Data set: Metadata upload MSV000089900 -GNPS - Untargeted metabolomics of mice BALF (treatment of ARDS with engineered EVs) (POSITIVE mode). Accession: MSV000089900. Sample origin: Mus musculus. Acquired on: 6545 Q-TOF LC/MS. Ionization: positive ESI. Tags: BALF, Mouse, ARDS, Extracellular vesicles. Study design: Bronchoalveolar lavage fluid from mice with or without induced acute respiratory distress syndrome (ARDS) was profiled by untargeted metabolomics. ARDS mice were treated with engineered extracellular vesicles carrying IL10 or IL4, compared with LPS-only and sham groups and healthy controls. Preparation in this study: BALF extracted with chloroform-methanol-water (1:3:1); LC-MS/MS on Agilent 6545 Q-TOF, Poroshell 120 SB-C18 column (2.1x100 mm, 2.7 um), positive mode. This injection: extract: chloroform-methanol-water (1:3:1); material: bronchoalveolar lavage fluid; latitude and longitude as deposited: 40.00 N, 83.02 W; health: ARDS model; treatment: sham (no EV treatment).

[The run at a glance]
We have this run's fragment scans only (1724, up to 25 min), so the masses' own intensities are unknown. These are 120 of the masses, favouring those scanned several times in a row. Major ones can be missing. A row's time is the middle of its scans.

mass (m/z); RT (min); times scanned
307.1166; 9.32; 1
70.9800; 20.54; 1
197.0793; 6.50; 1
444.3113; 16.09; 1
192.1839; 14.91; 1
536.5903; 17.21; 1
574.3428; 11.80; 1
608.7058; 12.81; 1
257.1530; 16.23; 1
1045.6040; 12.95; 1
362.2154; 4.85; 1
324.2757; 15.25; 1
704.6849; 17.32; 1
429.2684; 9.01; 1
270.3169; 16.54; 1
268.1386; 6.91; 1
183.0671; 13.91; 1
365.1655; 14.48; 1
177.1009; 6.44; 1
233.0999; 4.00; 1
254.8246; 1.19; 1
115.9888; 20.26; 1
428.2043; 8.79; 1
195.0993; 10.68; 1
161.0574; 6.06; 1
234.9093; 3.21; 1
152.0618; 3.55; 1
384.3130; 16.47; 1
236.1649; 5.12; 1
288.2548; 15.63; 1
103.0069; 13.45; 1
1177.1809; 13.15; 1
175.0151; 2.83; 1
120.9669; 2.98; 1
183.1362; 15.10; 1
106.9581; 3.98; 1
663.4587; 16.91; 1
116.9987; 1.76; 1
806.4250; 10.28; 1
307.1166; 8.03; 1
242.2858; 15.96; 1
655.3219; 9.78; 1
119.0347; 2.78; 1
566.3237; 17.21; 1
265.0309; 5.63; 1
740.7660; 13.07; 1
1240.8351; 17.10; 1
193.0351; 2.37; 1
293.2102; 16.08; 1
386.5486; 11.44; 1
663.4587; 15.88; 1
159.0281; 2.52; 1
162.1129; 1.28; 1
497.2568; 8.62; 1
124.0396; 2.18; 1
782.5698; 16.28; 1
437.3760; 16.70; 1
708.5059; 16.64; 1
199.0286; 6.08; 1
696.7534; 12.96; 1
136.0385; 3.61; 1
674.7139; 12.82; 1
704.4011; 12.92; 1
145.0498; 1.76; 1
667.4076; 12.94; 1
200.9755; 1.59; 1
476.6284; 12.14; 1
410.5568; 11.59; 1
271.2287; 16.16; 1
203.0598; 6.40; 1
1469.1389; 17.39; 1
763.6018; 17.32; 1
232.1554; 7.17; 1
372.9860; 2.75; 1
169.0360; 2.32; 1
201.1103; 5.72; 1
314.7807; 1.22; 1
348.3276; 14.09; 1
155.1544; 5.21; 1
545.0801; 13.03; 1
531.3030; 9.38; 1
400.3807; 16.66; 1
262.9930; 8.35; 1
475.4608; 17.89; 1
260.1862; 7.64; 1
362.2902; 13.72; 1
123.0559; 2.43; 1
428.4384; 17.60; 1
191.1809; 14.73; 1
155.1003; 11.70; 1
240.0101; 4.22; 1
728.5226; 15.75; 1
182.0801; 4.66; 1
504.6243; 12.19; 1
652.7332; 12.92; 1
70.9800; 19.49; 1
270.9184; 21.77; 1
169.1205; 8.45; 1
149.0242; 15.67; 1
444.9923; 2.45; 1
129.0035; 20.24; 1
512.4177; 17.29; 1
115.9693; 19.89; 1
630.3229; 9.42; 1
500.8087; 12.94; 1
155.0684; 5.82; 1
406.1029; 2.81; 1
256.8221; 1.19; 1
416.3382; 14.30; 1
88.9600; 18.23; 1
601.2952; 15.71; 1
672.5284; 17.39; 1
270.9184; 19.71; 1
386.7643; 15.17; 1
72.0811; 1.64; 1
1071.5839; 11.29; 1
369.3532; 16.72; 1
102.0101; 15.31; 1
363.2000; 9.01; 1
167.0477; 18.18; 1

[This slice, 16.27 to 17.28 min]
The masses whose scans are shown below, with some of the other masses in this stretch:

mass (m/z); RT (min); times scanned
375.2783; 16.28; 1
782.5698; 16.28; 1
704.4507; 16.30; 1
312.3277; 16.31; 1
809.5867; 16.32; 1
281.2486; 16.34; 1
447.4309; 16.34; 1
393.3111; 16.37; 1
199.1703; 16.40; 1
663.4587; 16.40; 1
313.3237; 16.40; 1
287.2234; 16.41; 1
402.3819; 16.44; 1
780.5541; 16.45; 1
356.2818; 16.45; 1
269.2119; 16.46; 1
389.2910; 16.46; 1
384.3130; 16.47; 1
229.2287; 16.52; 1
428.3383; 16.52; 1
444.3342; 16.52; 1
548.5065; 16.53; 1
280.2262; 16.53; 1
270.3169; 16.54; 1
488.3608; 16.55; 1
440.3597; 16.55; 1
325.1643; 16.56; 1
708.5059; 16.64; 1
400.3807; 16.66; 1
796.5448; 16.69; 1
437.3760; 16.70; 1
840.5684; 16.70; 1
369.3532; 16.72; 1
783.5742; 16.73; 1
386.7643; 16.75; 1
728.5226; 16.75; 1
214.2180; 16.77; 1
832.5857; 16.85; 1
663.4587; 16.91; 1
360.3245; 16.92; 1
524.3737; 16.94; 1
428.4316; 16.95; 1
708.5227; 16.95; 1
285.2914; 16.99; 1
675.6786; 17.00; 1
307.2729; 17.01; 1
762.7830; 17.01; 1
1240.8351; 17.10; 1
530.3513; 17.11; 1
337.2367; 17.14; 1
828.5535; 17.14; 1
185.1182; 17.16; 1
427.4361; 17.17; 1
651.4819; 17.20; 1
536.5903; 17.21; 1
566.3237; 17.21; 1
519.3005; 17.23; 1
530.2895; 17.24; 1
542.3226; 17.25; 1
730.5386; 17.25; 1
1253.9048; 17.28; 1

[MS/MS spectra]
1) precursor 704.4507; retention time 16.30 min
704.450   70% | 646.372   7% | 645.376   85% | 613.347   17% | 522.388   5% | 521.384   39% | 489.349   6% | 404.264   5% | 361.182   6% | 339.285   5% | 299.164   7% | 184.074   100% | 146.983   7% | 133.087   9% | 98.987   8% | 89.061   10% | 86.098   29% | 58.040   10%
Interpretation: Probably PS 30:2, C36H66NO10P, as [M+H]+. A better scan would help confirm this.
Peak assignments: 704.450 C36H67NO10P+ precursor; 646.372 C32H57NO10P+; 645.376 C33H58O10P+; 521.384 C31H53O6+; 404.264 C20H38NO7+; 361.182 C24H25O3+; 184.074 C5H15NO4P+

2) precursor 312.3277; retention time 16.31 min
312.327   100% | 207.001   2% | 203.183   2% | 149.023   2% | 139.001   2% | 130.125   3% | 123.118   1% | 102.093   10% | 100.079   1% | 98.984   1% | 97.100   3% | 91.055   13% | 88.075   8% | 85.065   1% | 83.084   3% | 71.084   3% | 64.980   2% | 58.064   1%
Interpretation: The ion is C20H42NO+.

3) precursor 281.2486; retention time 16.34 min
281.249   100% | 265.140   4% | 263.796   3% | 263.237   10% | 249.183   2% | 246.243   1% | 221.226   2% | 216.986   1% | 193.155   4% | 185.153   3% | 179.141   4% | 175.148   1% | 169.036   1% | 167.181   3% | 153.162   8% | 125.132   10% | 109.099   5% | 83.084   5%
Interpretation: Likely formula C18H32O2 ([M+H]+, ion C18H33O2+).

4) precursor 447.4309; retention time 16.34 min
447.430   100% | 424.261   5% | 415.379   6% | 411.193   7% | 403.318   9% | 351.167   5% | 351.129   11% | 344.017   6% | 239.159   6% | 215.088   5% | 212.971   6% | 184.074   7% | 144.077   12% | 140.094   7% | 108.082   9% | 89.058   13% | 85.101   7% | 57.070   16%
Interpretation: No confident match or formula.

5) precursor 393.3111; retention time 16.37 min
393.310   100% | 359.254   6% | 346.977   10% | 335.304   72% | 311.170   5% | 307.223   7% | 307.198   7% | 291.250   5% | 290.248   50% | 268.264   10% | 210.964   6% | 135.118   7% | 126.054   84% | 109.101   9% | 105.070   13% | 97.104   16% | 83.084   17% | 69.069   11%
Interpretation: [M+Na]+ of C21H42N2O3; a weak lead is Myristamidopropyl betaine, CCCCCCCCCCCCCC(=O)NCCC[N+](C)(C)CC(=O)[O-] or something close to it.
Peak assignments: 393.310 C21H42N2NaO3+ precursor; 335.304 C19H40N2NaO+; 307.223 C17H32NaO3+; 307.198 C15H28N2NaO3+; 268.264 C17H34NO+; 126.054 C4H9NNaO2+; 109.101 C8H13+; 105.070 C8H9+

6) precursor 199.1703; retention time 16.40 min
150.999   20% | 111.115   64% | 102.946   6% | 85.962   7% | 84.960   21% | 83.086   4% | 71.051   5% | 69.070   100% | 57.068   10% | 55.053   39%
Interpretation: The ion is C12H23O2+. A better scan would help confirm this.

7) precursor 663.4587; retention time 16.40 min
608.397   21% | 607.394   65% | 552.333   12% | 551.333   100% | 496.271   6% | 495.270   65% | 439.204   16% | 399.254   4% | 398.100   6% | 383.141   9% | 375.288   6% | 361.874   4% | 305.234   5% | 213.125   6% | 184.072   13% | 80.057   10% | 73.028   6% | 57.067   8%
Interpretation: Tentatively Tris(2,4-di-tert-butylphenyl)phosphate, CC(C)(C)c1ccc(OP(=O)(Oc2ccc(C(C)(C)C)cc2C(C)(C)C)Oc2ccc(C(C)(C)C)cc2C(C)(C)C)c(C(C)(C)C)c1 (C42H63O4P, [M+H]+).
Peak assignments: 607.394 C38H56O4P+; 495.270 C30H40O4P+; 439.204 C26H32O4P+; 383.141 C22H24O4P+; 213.125 C8H22O4P+
Candidates for C42H63O4P [M+H]+, with the chance of each: Tris(2,4-di-tert-butylphenyl)phosphate, CC(C)(C)c1ccc(OP(=O)(Oc2ccc(C(C)(C)C)cc2C(C)(C)C)Oc2ccc(C(C)(C)C)cc2C(C)(C)C)c(C(C)(C)C)c1: 0.66; none of these: 0.34

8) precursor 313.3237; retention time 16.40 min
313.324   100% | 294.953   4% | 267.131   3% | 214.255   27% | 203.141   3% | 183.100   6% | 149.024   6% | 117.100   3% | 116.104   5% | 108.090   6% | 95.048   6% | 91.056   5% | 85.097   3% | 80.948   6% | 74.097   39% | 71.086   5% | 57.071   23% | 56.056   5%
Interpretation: Ranked ion formulas (unconfirmed): C19H41N2O+, score 0.25.

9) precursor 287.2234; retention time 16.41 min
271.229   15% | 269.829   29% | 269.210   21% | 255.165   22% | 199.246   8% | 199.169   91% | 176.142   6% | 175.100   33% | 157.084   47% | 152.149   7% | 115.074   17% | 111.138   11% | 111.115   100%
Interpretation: The ion is C16H31O4+. A better scan would help confirm this.

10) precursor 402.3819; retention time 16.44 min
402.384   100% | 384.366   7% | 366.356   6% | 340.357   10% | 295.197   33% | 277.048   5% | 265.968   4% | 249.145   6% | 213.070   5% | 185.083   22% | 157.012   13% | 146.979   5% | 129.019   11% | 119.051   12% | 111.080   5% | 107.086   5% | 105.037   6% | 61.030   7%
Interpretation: Unassigned.

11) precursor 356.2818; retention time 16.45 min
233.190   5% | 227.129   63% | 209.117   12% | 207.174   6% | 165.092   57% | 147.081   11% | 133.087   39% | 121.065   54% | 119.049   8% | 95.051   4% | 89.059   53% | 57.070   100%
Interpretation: Likely CC(C)(C)CC(C)(C)c1ccc(OCCOCCOCCO)cc1 (C20H34O4, [M+NH4]+). Likely class: Benzene and substituted derivatives.
Peak assignments: 227.129 C12H19O4+ from *c1ccc(OCCOCCOCCO)cc1; 147.081 C10H11O+; 121.065 C8H9O+; 119.049 C8H7O+; 57.070 C4H9+ from *C(C)(C)C
Candidates for C20H34O4 [M+NH4]+, with the chance of each: CC(C)(C)CC(C)(C)c1ccc(OCCOCCOCCO)cc1: 0.72; none of these: 0.28

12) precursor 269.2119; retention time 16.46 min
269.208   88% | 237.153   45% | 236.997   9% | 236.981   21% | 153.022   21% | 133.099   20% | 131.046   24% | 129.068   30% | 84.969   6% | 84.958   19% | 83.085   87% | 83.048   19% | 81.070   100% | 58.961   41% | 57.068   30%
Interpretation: Not annotated.

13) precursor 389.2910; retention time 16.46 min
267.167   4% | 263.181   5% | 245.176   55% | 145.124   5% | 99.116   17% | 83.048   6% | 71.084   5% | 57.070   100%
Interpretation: Best ion formula, uncertain: C21H41O6+.
Peak assignments: 245.176 C13H25O4+; 145.124 C8H17O2+; 57.070 C4H9+
Candidates for C21H40O6 [M+H]+, with the chance of each: CCCCC(CC)C(=O)OCC(CO)(CO)COC(=O)C(CC)CCCC: 0.14; CCCC(CCC)C(=O)OCC(CO)(CO)COC(=O)C(CCC)CCC: 0.08; [2,2-bis(hydroxymethyl)-3-octanoyloxypropyl] octanoate, CCCCCCCC(=O)OCC(CO)(CO)COC(=O)CCCCCCC: 0.08; none of these: 0.70

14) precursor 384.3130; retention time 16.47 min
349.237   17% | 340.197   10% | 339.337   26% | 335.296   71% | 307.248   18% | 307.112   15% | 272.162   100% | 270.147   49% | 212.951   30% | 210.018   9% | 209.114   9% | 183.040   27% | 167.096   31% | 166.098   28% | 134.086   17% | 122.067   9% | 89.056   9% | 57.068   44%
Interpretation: Best ion formula, uncertain: C22H42NO4+. A better scan would help confirm this. Some main peaks are unassigned, so the spectrum may be mixed.

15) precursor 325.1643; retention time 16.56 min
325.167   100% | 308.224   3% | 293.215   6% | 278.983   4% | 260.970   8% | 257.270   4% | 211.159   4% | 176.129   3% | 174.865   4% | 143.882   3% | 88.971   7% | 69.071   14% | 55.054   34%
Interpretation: Unknown.

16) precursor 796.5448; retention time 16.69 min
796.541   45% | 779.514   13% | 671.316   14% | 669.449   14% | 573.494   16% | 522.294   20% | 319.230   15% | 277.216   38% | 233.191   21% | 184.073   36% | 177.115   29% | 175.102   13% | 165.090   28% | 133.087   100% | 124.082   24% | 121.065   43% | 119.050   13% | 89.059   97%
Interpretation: Precursor loses NH3 to 779.514.

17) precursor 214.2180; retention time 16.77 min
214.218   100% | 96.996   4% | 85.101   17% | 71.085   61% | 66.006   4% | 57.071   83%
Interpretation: Best ion formula, uncertain: C13H28NO+. The call may need more than this one scan.
Peak assignments: 214.218 C13H28NO+ precursor; 85.101 C6H13+; 57.071 C4H9+

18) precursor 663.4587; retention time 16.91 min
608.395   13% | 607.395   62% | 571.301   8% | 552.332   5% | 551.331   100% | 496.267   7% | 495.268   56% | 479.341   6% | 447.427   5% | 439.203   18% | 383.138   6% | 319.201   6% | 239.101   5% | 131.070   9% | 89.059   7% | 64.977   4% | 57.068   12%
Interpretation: Tentatively Tris(2,4-di-tert-butylphenyl)phosphate, CC(C)(C)c1ccc(OP(=O)(Oc2ccc(C(C)(C)C)cc2C(C)(C)C)Oc2ccc(C(C)(C)C)cc2C(C)(C)C)c(C(C)(C)C)c1 (C42H63O4P, [M+H]+). Likely class: Organic phosphoric acids and derivatives.
Peak assignments: 607.395 C38H56O4P+; 551.331 C34H48O4P+; 495.268 C30H40O4P+; 439.203 C26H32O4P+
Candidates for C42H63O4P [M+H]+, with the chance of each: Tris(2,4-di-tert-butylphenyl)phosphate, CC(C)(C)c1ccc(OP(=O)(Oc2ccc(C(C)(C)C)cc2C(C)(C)C)Oc2ccc(C(C)(C)C)cc2C(C)(C)C)c(C(C)(C)C)c1: 0.66; none of these: 0.34

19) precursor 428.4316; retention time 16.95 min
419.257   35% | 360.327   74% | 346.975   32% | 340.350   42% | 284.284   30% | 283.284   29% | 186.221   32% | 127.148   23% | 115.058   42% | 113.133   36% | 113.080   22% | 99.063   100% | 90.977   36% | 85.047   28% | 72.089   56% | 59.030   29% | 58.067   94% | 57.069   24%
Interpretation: Not annotated.

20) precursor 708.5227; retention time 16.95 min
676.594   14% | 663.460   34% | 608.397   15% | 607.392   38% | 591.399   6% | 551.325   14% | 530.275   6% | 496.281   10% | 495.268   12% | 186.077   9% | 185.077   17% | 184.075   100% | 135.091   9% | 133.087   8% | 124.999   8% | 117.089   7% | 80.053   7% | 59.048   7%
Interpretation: Precursor loses C2H7N to 663.460.

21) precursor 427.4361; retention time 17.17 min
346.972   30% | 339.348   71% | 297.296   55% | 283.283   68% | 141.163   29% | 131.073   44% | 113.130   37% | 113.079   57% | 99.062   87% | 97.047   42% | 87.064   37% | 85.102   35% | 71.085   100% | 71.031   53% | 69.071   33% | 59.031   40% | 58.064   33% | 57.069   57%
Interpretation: Unassigned.

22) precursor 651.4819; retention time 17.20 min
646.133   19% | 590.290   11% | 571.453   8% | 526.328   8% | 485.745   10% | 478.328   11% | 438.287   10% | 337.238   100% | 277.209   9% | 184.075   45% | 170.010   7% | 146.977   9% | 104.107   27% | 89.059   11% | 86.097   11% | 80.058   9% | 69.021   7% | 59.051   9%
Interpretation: Not annotated.

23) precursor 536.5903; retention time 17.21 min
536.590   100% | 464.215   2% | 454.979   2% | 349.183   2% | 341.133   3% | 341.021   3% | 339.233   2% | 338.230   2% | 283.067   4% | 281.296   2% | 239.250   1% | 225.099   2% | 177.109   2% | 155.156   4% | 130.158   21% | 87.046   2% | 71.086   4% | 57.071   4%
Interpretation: Unknown.

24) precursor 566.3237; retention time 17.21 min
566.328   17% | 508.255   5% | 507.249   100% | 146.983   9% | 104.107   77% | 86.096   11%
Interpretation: Probably LPC 20:4, C28H50NO7P, as [M+Na]+.
Peak assignments: 566.328 C28H50NNaO7P+ precursor; 507.249 C25H41NaO7P+; 146.983 C2H5NaO4P+; 104.107 C5H14NO+; 86.096 C5H12N+

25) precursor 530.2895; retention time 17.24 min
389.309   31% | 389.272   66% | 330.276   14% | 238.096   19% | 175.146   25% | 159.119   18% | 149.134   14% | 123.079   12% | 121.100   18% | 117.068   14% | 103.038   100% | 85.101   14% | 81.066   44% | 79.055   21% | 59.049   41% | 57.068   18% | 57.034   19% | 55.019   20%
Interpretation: Best ion formula, uncertain: C26H45NO8P+. A better scan would help confirm this.

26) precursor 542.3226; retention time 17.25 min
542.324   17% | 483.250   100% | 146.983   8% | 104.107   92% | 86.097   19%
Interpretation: Likely formula C26H50NO7P ([M+Na]+, ion C26H50NNaO7P+).
Peak assignments: 542.324 C26H50NNaO7P+ precursor; 483.250 C23H41NaO7P+; 146.983 C2H5NaO4P+; 104.107 C5H14NO+; 86.097 C5H12N+

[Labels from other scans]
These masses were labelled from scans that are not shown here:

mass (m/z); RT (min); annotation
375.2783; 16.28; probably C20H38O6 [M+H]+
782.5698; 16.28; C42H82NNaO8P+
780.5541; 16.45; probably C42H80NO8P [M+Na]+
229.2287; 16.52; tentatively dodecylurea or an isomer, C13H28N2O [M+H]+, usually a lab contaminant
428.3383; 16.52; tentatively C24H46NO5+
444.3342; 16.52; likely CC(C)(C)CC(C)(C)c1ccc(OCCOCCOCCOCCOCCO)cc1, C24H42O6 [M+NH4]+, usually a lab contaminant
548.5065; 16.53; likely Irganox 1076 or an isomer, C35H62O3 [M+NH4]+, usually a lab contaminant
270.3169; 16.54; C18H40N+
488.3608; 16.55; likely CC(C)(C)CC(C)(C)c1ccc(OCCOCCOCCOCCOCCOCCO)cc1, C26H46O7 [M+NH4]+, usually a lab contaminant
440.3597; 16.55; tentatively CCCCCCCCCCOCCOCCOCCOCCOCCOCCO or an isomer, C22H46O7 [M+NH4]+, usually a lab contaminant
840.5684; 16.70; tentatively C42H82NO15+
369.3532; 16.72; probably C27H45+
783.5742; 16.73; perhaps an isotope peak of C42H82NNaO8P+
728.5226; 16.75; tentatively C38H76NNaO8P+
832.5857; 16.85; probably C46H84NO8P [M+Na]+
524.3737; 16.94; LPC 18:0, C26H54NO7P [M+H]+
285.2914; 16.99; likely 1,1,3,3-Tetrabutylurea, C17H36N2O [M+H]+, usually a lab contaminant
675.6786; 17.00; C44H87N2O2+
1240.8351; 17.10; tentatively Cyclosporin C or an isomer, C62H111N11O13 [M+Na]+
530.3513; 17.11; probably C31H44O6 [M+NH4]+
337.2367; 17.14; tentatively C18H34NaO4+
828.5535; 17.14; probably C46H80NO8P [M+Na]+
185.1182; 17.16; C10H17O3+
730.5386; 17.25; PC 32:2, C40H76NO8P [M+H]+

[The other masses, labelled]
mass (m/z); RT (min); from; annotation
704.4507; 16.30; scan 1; likely PS 30:2, C36H66NO10P [M+H]+
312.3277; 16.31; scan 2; probably C20H42NO+
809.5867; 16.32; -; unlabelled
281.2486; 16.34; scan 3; probably C18H32O2 [M+H]+
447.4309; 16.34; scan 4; unlabelled
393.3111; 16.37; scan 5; tentatively Myristamidopropyl betaine or an isomer, C21H42N2O3 [M+Na]+, usually a lab contaminant
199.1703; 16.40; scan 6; probably C12H23O2+
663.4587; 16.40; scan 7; tentatively Tris(2,4-di-tert-butylphenyl)phosphate, C42H63O4P [M+H]+, usually a lab contaminant
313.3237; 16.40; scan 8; unlabelled
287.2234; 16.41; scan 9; probably C16H31O4+
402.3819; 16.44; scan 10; unlabelled
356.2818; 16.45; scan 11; likely CC(C)(C)CC(C)(C)c1ccc(OCCOCCOCCO)cc1, C20H34O4 [M+NH4]+, usually a lab contaminant
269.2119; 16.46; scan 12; unlabelled
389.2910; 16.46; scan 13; tentatively C21H41O6+
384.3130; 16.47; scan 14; tentatively C22H42NO4+ (the spectrum may be mixed)
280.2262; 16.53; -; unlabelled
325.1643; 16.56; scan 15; unlabelled
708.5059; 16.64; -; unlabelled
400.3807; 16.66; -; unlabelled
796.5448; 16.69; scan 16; unlabelled
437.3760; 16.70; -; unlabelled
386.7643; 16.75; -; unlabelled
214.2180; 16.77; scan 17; tentatively C13H28NO+
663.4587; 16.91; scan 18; tentatively Tris(2,4-di-tert-butylphenyl)phosphate, C42H63O4P [M+H]+, usually a lab contaminant
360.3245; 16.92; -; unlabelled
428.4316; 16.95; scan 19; unlabelled
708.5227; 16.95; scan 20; unlabelled
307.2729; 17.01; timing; probably [M+Na]+ of the molecule that gives 285.2914 (likely 1,1,3,3-Tetrabutylurea), usually a lab contaminant
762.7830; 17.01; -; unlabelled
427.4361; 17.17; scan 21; unlabelled
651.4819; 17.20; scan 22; unlabelled
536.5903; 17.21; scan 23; unlabelled
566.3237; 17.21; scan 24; likely LPC 20:4, C28H50NO7P [M+Na]+
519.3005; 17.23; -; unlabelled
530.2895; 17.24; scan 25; tentatively C26H45NO8P+
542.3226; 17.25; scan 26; probably C26H50NO7P [M+Na]+
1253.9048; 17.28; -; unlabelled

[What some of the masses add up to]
- At 16.99 min, 2 masses probably come from one molecule, likely 1,1,3,3-Tetrabutylurea (C17H36N2O), usually a lab contaminant: 285.2914 [M+H]+ and 307.2729 [M+Na]+.